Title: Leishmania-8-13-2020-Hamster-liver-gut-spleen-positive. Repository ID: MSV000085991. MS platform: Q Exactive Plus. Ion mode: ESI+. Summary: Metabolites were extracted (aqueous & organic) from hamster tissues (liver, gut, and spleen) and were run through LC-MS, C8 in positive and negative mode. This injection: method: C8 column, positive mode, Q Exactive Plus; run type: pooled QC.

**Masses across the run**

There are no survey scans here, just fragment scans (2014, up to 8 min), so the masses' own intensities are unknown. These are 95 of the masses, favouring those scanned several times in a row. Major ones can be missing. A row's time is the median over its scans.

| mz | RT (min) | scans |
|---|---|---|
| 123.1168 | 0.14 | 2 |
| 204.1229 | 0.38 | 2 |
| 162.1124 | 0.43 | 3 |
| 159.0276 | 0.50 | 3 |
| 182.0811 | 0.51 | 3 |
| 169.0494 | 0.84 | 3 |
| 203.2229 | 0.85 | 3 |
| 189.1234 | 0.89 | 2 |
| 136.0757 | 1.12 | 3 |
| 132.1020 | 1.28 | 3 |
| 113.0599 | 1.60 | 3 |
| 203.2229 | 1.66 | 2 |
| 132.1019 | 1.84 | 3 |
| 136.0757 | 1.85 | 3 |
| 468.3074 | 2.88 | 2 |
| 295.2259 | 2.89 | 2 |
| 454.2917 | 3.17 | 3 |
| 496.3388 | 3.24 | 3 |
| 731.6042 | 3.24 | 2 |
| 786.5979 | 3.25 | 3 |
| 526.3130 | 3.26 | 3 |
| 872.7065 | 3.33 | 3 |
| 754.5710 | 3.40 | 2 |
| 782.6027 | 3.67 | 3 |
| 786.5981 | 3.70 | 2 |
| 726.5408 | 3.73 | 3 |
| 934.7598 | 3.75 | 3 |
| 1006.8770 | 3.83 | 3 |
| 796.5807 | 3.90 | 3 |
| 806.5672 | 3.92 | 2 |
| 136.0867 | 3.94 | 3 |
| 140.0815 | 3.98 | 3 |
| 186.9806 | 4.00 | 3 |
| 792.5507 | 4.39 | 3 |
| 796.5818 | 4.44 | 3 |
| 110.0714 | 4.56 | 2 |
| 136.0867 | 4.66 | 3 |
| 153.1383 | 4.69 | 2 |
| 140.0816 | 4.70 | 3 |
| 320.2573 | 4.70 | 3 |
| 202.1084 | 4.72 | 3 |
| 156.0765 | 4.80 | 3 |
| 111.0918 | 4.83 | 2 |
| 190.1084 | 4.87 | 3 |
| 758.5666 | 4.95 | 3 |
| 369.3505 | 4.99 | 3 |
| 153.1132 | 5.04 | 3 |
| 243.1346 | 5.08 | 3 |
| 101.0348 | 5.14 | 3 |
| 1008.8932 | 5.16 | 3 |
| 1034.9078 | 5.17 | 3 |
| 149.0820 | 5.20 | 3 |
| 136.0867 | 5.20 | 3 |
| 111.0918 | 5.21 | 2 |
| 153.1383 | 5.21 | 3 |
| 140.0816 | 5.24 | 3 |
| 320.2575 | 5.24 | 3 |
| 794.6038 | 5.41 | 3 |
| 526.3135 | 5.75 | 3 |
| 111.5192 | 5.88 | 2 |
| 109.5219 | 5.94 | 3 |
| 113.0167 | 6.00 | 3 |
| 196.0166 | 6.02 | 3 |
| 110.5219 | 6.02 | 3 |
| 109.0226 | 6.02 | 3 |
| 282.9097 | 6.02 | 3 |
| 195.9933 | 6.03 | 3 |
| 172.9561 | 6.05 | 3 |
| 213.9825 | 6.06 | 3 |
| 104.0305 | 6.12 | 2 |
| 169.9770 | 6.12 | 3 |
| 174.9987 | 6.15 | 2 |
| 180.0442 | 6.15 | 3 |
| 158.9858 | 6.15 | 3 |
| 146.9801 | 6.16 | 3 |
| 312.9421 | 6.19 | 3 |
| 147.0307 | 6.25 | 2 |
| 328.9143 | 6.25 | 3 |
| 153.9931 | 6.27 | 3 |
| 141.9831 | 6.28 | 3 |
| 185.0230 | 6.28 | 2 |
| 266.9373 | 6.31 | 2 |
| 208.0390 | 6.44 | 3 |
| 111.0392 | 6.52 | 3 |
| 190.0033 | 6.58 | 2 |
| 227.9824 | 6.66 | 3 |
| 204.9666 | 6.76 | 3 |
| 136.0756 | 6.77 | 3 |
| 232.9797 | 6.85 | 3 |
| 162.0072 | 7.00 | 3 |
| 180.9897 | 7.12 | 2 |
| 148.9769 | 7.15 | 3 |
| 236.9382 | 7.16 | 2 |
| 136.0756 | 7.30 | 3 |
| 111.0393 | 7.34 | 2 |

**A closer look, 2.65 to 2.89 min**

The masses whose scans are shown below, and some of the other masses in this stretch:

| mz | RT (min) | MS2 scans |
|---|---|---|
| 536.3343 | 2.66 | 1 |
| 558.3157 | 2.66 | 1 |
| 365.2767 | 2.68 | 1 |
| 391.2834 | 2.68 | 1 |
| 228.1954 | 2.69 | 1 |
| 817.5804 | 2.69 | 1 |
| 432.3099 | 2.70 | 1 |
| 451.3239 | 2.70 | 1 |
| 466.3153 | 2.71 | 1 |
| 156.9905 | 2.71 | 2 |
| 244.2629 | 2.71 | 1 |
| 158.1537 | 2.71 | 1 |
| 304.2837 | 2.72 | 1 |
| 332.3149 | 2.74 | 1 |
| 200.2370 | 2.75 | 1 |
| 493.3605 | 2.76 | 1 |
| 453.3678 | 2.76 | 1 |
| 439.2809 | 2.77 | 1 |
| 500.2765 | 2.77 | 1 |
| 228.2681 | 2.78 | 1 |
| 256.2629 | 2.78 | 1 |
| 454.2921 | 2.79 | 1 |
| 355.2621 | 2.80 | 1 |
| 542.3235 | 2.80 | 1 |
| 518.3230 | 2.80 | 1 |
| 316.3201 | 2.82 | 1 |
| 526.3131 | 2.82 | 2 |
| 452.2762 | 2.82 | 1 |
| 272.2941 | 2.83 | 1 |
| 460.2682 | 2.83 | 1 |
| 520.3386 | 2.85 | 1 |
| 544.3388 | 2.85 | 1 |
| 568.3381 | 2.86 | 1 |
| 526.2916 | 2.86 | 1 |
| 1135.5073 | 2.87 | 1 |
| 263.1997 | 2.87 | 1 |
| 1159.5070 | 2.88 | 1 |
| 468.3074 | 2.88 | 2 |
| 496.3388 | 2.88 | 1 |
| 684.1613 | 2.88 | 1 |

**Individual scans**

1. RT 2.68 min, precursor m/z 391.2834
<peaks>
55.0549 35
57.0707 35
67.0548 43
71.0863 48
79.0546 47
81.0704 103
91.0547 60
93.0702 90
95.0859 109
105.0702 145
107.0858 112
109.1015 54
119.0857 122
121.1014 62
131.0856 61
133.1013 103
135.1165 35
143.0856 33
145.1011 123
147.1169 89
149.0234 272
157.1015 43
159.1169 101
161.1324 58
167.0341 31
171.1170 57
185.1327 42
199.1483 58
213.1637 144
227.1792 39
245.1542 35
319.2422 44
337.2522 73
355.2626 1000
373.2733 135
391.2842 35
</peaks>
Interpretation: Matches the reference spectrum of cholic acid. Formula C24H40O5, ion [M+H-H2O]+, structure CC(CCC(=O)O)C1CCC2C3C(O)CC4CC(O)CCC4(C)C3CC(O)C12C. Compound class: Lipids and lipid-like molecules / Steroids and steroid derivatives.
Peak assignments: 55.0549 = C4H7+ | 67.0548 = C5H7+ | 79.0546 = C6H7+ | 81.0704 = C6H9+ | 91.0547 = C7H7+ | 93.0702 = C7H9+ | 95.0859 = C7H11+ | 105.0702 = C8H9+ | 107.0858 = C8H11+ | 109.1015 = C8H13+ | 119.0857 = C9H11+ | 121.1014 = C9H13+ | 131.0856 = C10H11+ | 133.1013 = C10H13+ | 135.1165 = C10H15+ | 143.0856 = C11H11+ | 145.1011 = C11H13+ | 147.1169 = C11H15+ | 157.1015 = C12H13+ | 159.1169 = C12H15+ | 161.1324 = C12H17+ | 171.1170 = C13H15+ | 185.1327 = C14H17+ | 199.1483 = C15H19+ loss of C9H20O4 | 213.1637 = C16H21+ loss of C8H18O4 | 227.1792 = C17H23+ loss of C7H16O4 | 245.1542 = C16H21O2+ loss of C8H18O2 | 337.2522 = C24H33O+ loss of 3 H2O | 355.2626 = C24H35O2+ loss of 2 H2O | 373.2733 = C24H37O3+ loss of H2O | 391.2842 = C24H39O4+ precursor

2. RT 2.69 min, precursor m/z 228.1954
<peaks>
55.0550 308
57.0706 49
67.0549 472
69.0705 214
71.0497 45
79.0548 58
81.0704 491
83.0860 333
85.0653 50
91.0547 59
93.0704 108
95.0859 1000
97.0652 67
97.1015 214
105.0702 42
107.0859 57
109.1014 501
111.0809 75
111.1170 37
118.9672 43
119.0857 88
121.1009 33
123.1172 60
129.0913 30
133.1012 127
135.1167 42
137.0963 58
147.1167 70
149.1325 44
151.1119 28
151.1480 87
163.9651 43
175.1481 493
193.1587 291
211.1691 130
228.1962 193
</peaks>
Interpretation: Composition C13H26NO2+; not identified further. Likely class: Fatty Acyls.
Peak assignments: 55.0550 = C4H7+ loss of C9H19NO2 | 57.0706 = C4H9+ loss of C9H17NO2 | 67.0549 = C5H7+ loss of C8H19NO2 | 69.0705 = C5H9+ loss of C8H17NO2 | 71.0497 = C4H7O+ loss of C9H19NO | 79.0548 = C6H7+ | 81.0704 = C6H9+ loss of C7H17NO2 | 83.0860 = C6H11+ loss of C7H15NO2 | 85.0653 = C5H9O+ loss of C8H17NO | 91.0547 = C7H7+ | 93.0704 = C7H9+ | 95.0859 = C7H11+ loss of C6H15NO2 | 97.0652 = C6H9O+ loss of C7H17NO | 97.1015 = C7H13+ loss of C6H13NO2 | 105.0702 = C8H9+ | 107.0859 = C8H11+ | 109.1014 = C8H13+ loss of C5H13NO2 | 111.0809 = C7H11O+ loss of C6H15NO | 119.0857 = C9H11+ | 123.1172 = C9H15+ loss of C4H11NO2 | 133.1012 = C10H13+ | 135.1167 = C10H15+ | 147.1167 = C11H15+ | 149.1325 = C11H17+ | 151.1480 = C11H19+ loss of C2H7NO2 | 175.1481 = C13H19+ loss of 2 H2O + NH3 | 193.1587 = C13H21O+ loss of H2O + NH3 | 211.1691 = C13H23O2+ loss of NH3 | 228.1962 = C13H26NO2+ precursor

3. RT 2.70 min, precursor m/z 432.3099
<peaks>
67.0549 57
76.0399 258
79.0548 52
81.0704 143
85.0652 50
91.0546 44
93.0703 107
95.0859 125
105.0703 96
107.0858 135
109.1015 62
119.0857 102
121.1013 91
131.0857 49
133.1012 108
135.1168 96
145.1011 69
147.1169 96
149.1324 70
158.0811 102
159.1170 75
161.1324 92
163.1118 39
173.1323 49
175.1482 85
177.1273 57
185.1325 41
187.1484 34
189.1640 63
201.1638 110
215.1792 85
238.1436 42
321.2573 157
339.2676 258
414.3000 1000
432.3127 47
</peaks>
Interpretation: [M+H-H2O]+ of Glycoursodeoxycholic acid (C26H43NO5); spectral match. CC(CCC(=O)NCC(=O)O)C1CCC2C3C(O)CC4CC(O)CCC4(C)C3CCC12C.
Peak assignments: 76.0399 = C2H6NO2+ | 81.0704 = C6H9+ | 93.0703 = C7H9+ | 95.0859 = C7H11+ | 105.0703 = C8H9+ | 107.0858 = C8H11+ | 109.1015 = C8H13+ | 119.0857 = C9H11+ | 121.1013 = C9H13+ | 133.1012 = C10H13+ | 135.1168 = C10H15+ | 145.1011 = C11H13+ | 147.1169 = C11H15+ | 149.1324 = C11H17+ | 158.0811 = C7H12NO3+ | 159.1170 = C12H15+ | 161.1324 = C12H17+ | 163.1118 = C11H15O+ | 173.1323 = C13H17+ | 175.1482 = C13H19+ | 177.1273 = C12H17O+ | 185.1325 = C14H17+ | 187.1484 = C14H19+ | 189.1640 = C14H21+ | 201.1638 = C15H21+ | 215.1792 = C16H23+ | 238.1436 = C13H20NO3+ loss of C13H22O | 321.2573 = C24H33+ | 339.2676 = C24H35O+ loss of C2H7NO3 | 414.3000 = C26H40NO3+ loss of H2O | 432.3127 = C26H42NO4+ precursor

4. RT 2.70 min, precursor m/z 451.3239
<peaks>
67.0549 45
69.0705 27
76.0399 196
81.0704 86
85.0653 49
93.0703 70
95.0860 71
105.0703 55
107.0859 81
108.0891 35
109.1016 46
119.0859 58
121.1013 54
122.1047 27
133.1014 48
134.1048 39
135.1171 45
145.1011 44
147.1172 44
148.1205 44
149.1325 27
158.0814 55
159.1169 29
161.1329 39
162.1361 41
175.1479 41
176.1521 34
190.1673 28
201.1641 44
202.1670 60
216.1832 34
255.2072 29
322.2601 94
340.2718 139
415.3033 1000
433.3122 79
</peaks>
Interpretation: Composition C26H44NO5+; not identified further. The selected precursor is its M+1 isotope peak.

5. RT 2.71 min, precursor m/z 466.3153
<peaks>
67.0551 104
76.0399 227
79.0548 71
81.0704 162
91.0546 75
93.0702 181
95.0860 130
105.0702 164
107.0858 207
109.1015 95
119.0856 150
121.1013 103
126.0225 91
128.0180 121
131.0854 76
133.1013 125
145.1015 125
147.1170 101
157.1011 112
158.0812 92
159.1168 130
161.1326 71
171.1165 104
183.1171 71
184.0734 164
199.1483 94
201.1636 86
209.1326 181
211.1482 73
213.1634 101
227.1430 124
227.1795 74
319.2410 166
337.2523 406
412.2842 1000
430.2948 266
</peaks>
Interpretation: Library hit: glycocholic acid; C26H43NO6; [M+H]+; CC(CCC(=O)NCC(=O)O)C1CCC2C3C(O)CC4CC(O)CCC4(C)C3CC(O)C12C. Belongs to Lipids and lipid-like molecules / Steroids and steroid derivatives.
Peak assignments: 67.0551 = C5H7+ | 76.0399 = C2H6NO2+ | 79.0548 = C6H7+ | 81.0704 = C6H9+ | 91.0546 = C7H7+ | 93.0702 = C7H9+ | 95.0860 = C7H11+ | 105.0702 = C8H9+ | 107.0858 = C8H11+ | 109.1015 = C8H13+ | 119.0856 = C9H11+ | 121.1013 = C9H13+ | 131.0854 = C10H11+ | 133.1013 = C10H13+ | 145.1015 = C11H13+ | 147.1170 = C11H15+ | 157.1011 = C12H13+ | 158.0812 = C7H12NO3+ | 159.1168 = C12H15+ | 161.1326 = C12H17+ | 171.1165 = C13H15+ | 183.1171 = C14H15+ | 199.1483 = C15H19+ | 209.1326 = C16H17+ | 211.1482 = C16H19+ | 213.1634 = C16H21+ | 227.1430 = C16H19O+ | 227.1795 = C17H23+ | 337.2523 = C24H33O+ | 412.2842 = C26H38NO3+ loss of 3 H2O | 430.2948 = C26H40NO4+ loss of 2 H2O

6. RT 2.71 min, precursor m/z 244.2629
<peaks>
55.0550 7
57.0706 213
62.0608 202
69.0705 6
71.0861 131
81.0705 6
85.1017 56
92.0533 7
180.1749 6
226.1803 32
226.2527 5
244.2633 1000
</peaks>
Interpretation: Ion C15H34NO+, likely [M+H]+ of C15H33NO; structure open.
Peak assignments: 57.0706 = C4H9+ loss of C11H25NO | 62.0608 = C2H8NO+ loss of C13H26 | 71.0861 = C5H11+ loss of C10H23NO | 85.1017 = C6H13+ loss of C9H21NO | 244.2633 = C15H34NO+ precursor
Ranked candidates for C15H33NO [M+H]+: 2-(tridecan-2-ylamino)ethanol, CCCCCCCCCCCC(C)NCCO (16%) | not listed (84%)

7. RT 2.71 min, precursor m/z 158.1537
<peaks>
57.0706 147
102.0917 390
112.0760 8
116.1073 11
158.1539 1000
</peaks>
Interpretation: Ion C9H20NO+, likely [M+H]+ of C9H19NO; structure open.
Peak assignments: 57.0706 = C4H9+ loss of C5H11NO | 102.0917 = C5H12NO+ loss of C4H8 | 158.1539 = C9H20NO+ precursor

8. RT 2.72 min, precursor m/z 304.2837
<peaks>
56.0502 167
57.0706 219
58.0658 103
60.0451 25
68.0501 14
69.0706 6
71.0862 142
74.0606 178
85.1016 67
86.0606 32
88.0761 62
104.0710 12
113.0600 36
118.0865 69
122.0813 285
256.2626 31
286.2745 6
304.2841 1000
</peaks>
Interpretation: Composition C17H38NO3+; not identified further. Likely class: Organonitrogen compounds.
Peak assignments: 56.0502 = C3H6N+ | 57.0706 = C4H9+ | 58.0658 = C3H8N+ | 60.0451 = C2H6NO+ | 68.0501 = C4H6N+ | 71.0862 = C5H11+ | 74.0606 = C3H8NO+ | 85.1016 = C6H13+ | 86.0606 = C4H8NO+ | 88.0761 = C4H10NO+ | 104.0710 = C4H10NO2+ | 113.0600 = C6H9O2+ | 118.0865 = C5H12NO2+ loss of C12H26O | 122.0813 = C4H12NO3+ loss of C13H26 | 304.2841 = C17H38NO3+ precursor

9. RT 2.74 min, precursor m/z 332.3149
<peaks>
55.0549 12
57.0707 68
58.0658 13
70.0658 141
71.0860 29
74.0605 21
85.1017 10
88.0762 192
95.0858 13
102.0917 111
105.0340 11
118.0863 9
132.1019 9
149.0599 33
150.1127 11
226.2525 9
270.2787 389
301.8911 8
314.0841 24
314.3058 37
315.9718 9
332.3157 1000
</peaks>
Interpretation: Composition C19H42NO3+; not identified further. Likely class: Organonitrogen compounds.
Peak assignments: 57.0707 = C4H9+ | 70.0658 = C4H8N+ | 71.0860 = C5H11+ | 74.0605 = C3H8NO+ | 88.0762 = C4H10NO+ | 102.0917 = C5H12NO+ | 270.2787 = C17H36NO+ loss of C2H6O2 | 314.3058 = C19H40NO2+ loss of H2O | 332.3157 = C19H42NO3+ precursor

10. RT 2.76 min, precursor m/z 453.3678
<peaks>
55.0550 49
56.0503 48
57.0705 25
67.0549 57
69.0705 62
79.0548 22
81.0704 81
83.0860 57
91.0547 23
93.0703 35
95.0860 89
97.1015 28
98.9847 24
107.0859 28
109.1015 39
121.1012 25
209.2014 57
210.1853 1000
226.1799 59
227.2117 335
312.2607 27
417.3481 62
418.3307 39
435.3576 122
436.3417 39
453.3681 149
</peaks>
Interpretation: Ion formula probably C26H49N2O4+.
Peak assignments: 55.0550 = C4H7+ | 56.0503 = C3H6N+ | 67.0549 = C5H7+ | 69.0705 = C5H9+ | 81.0704 = C6H9+ | 83.0860 = C6H11+ | 95.0860 = C7H11+ | 209.2014 = C13H25N2+ | 210.1853 = C13H24NO+ | 226.1799 = C13H24NO2+ | 227.2117 = C13H27N2O+ | 417.3481 = C26H45N2O2+ loss of 2 H2O | 435.3576 = C26H47N2O3+ loss of H2O | 453.3681 = C26H49N2O4+ precursor

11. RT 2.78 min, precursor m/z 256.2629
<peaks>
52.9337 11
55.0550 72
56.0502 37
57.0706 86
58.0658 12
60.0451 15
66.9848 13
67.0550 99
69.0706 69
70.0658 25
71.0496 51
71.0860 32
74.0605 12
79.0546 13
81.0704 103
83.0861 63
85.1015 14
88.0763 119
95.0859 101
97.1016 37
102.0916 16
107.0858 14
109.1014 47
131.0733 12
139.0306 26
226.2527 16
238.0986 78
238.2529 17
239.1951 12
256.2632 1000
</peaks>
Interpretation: Ion C16H34NO+, likely [M+H]+ of C16H33NO; structure open.
Peak assignments: 55.0550 = C4H7+ | 56.0502 = C3H6N+ | 57.0706 = C4H9+ loss of C12H25NO | 58.0658 = C3H8N+ loss of C13H26O | 60.0451 = C2H6NO+ loss of C14H28 | 67.0550 = C5H7+ | 69.0706 = C5H9+ loss of C11H25NO | 70.0658 = C4H8N+ loss of C12H26O | 71.0496 = C4H7O+ loss of C12H27N | 71.0860 = C5H11+ loss of C11H23NO | 74.0605 = C3H8NO+ loss of C13H26 | 79.0546 = C6H7+ | 81.0704 = C6H9+ | 83.0861 = C6H11+ loss of C10H23NO | 85.1015 = C6H13+ loss of C10H21NO | 88.0763 = C4H10NO+ loss of C12H24 | 95.0859 = C7H11+ | 97.1016 = C7H13+ loss of C9H21NO | 102.0916 = C5H12NO+ loss of C11H22 | 107.0858 = C8H11+ | 109.1014 = C8H13+ | 226.2527 = C15H32N+ loss of CH2O | 238.2529 = C16H32N+ loss of H2O | 256.2632 = C16H34NO+ precursor
Ranked candidates for C16H33NO [M+H]+: Palmitamide, CCCCCCCCCCCCCCCC(N)=O (19%) | not listed (81%)

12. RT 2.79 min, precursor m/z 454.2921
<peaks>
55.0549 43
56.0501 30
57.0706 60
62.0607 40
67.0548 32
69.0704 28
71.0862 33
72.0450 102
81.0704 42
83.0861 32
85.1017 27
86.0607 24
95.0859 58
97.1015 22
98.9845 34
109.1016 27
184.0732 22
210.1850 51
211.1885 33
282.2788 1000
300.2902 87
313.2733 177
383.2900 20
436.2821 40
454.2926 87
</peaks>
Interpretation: Ion C21H45NO7P+, likely [M+H]+ of C21H44NO7P; structure open. Likely class: Glycerophospholipids.
Peak assignments: 55.0549 = C4H7+ | 57.0706 = C4H9+ | 72.0450 = C3H6NO+ | 81.0704 = C6H9+ | 95.0859 = C7H11+ | 210.1850 = C13H24NO+ | 282.2788 = C18H36NO+ loss of C3H9O6P | 300.2902 = C18H38NO2+ loss of C3H7O5P | 313.2733 = C19H37O3+ loss of C2H8NO4P | 454.2926 = C21H45NO7P+ precursor

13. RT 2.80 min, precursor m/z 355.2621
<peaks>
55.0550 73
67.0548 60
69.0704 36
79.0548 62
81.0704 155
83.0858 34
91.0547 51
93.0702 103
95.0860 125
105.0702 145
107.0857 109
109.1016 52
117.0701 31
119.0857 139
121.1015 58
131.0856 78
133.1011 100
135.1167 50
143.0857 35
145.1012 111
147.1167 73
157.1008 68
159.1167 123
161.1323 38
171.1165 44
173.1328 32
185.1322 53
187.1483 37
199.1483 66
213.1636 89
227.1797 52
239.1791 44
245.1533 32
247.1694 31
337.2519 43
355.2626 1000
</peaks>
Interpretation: Composition C24H35O2+; not identified further.
Peak assignments: 55.0550 = C4H7+ | 67.0548 = C5H7+ | 69.0704 = C5H9+ | 79.0548 = C6H7+ | 81.0704 = C6H9+ | 83.0858 = C6H11+ | 91.0547 = C7H7+ | 93.0702 = C7H9+ | 95.0860 = C7H11+ | 105.0702 = C8H9+ | 107.0857 = C8H11+ | 109.1016 = C8H13+ | 117.0701 = C9H9+ | 119.0857 = C9H11+ | 121.1015 = C9H13+ | 131.0856 = C10H11+ | 133.1011 = C10H13+ | 135.1167 = C10H15+ | 143.0857 = C11H11+ | 145.1012 = C11H13+ | 147.1167 = C11H15+ | 157.1008 = C12H13+ loss of C12H22O2 | 159.1167 = C12H15+ loss of C12H20O2 | 161.1323 = C12H17+ loss of C12H18O2 | 171.1165 = C13H15+ loss of C11H20O2 | 173.1328 = C13H17+ loss of C11H18O2 | 185.1322 = C14H17+ loss of C10H18O2 | 187.1483 = C14H19+ loss of C10H16O2 | 199.1483 = C15H19+ loss of C9H16O2 | 213.1636 = C16H21+ loss of C8H14O2 | 227.1797 = C17H23+ loss of C7H12O2 | 239.1791 = C18H23+ loss of C6H12O2 | 245.1533 = C16H21O2+ loss of C8H14 | 247.1694 = C16H23O2+ loss of C8H12 | 337.2519 = C24H33O+ loss of H2O | 355.2626 = C24H35O2+ precursor
Ranked candidates for C24H38O4 [M+H-2H2O]+: Apocholic acid, CC(CCC(=O)O)C1CCC2=C3CCC4CC(O)CCC4(C)C3CC(O)C21C (33%) | CC(CCC(=O)O)C1CCC2C3C(O)CC4CCC=CC4(C)C3CC(O)C12C (11%) | not listed (56%)

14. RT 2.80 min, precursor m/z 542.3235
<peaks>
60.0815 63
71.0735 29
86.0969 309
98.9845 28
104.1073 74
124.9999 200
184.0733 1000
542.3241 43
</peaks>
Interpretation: Composition C26H50NNaO7P+; not identified further. This ion alone may not settle the call.
Peak assignments: 60.0815 = C3H10N+ | 86.0969 = C5H12N+ | 104.1073 = C5H14NO+ | 542.3241 = C26H50NNaO7P+ precursor

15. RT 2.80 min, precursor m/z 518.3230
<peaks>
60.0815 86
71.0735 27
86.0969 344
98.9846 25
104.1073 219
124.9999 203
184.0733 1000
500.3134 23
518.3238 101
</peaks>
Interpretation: [M+H]+ of LPC 18:3, C26H48NO7P (rule-based lipid annotation).
Peak assignments: 60.0815 = C3H10N+ | 86.0969 = C5H12N+ | 104.1073 = C5H14NO+ | 124.9999 = C2H6O4P+ | 184.0733 = C5H15NO4P+ | 518.3238 = C26H49NO7P+ precursor

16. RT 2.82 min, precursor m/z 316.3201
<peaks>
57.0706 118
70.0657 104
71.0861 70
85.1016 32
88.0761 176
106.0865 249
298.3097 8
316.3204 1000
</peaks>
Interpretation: Composition C19H42NO2+; not identified further.
Peak assignments: 57.0706 = C4H9+ | 71.0861 = C5H11+ | 85.1016 = C6H13+ | 316.3204 = C19H42NO2+ precursor

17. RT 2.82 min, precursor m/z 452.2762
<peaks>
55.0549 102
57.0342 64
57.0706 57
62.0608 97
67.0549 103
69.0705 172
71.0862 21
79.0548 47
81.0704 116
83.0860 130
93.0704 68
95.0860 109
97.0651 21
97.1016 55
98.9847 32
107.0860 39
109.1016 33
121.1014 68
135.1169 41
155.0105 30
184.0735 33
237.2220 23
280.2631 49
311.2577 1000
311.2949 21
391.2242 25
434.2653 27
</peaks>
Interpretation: lysophosphatidylethanolamine; LPE 16:1; C21H42NO7P; [M+H]+.
Peak assignments: 55.0549 = C4H7+ | 57.0342 = C3H5O+ | 57.0706 = C4H9+ | 62.0608 = C2H8NO+ | 67.0549 = C5H7+ | 69.0705 = C5H9+ | 79.0548 = C6H7+ | 81.0704 = C6H9+ | 83.0860 = C6H11+ | 93.0704 = C7H9+ | 95.0860 = C7H11+ | 97.1016 = C7H13+ | 121.1014 = C9H13+ | 135.1169 = C10H15+ | 280.2631 = C18H34NO+ loss of C3H9O6P | 311.2577 = C19H35O3+ loss of C2H8NO4P

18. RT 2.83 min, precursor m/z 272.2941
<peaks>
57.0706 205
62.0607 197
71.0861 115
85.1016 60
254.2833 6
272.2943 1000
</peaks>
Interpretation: Ion C17H38NO+, likely [M+H]+ of C17H37NO; structure open.
Peak assignments: 57.0706 = C4H9+ | 62.0607 = C2H8NO+ | 71.0861 = C5H11+ | 85.1016 = C6H13+ loss of C11H25NO | 272.2943 = C17H38NO+ precursor
Ranked candidates for C17H37NO [M+H]+: CCCCCCCCCCCCCC(C)NCCO (in silico) (12%) | 2-pentadecoxyethanamine, CCCCCCCCCCCCCCCOCCN (10%) | not listed (78%)

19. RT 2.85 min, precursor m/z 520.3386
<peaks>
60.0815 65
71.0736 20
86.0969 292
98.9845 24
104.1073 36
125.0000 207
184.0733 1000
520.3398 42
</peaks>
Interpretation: Level 3: LPC 18:2 | C26H50NO7P | [M+H]+.
Peak assignments: 60.0815 = C3H10N+ | 86.0969 = C5H12N+ | 125.0000 = C2H6O4P+ | 184.0733 = C5H15NO4P+ | 520.3398 = C26H51NO7P+ precursor

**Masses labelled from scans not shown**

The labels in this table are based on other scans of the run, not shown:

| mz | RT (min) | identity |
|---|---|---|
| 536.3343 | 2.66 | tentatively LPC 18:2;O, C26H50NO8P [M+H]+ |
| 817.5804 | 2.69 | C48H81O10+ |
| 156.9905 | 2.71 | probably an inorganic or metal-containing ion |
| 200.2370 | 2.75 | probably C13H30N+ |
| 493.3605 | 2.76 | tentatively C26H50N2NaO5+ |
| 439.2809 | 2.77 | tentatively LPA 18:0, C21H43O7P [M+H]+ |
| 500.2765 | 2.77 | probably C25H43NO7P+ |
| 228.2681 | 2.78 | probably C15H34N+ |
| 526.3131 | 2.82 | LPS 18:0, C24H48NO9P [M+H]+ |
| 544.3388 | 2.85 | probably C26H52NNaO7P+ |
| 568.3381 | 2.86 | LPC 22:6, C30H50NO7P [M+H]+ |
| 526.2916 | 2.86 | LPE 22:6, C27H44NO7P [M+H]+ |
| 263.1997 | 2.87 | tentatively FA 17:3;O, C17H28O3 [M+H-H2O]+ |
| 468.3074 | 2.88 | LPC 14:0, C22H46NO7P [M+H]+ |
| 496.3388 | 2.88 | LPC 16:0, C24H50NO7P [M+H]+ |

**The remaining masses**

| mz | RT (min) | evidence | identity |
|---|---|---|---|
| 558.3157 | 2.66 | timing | probably [M+Na]+ of the molecule that gives 536.3343 (tentatively LPC 18:2;O) |
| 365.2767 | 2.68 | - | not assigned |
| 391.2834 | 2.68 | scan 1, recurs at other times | putatively cholic acid, C24H40O5 [M+H-H2O]+ (perhaps background, or a peak's tail) |
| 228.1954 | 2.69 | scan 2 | C13H26NO2+ |
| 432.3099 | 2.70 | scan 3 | putatively Glycoursodeoxycholic acid, C26H43NO5 [M+H-H2O]+ |
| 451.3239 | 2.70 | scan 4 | perhaps an isotope peak of C26H44NO5+ |
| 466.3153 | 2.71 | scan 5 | putatively glycocholic acid, C26H43NO6 [M+H]+ |
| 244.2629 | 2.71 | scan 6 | probably C15H33NO [M+H]+ |
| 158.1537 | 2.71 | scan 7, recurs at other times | probably C9H19NO [M+H]+ (perhaps background, or a peak's tail) |
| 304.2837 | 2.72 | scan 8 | C17H38NO3+ |
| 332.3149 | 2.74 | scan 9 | C19H42NO3+ |
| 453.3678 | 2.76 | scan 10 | tentatively C26H49N2O4+ |
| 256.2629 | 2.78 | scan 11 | probably C16H33NO [M+H]+ |
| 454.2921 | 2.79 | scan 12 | probably C21H44NO7P [M+H]+ |
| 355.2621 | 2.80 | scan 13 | C24H35O2+ |
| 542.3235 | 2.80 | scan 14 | probably C26H50NNaO7P+ |
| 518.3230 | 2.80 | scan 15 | LPC 18:3, C26H48NO7P [M+H]+ |
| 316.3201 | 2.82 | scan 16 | C19H42NO2+ |
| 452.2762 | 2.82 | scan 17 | LPE 16:1, C21H42NO7P [M+H]+ |
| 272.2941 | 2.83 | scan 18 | probably C17H37NO [M+H]+ |
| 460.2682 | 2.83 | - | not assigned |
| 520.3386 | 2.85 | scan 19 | LPC 18:2, C26H50NO7P [M+H]+ |
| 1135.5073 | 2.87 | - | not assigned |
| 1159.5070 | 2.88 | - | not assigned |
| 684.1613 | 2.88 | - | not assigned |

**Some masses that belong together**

- At 2.66 min, 2 masses probably come from one molecule, tentatively LPC 18:2;O (C26H50NO8P): 536.3343 [M+H]+ and 558.3157 [M+Na]+.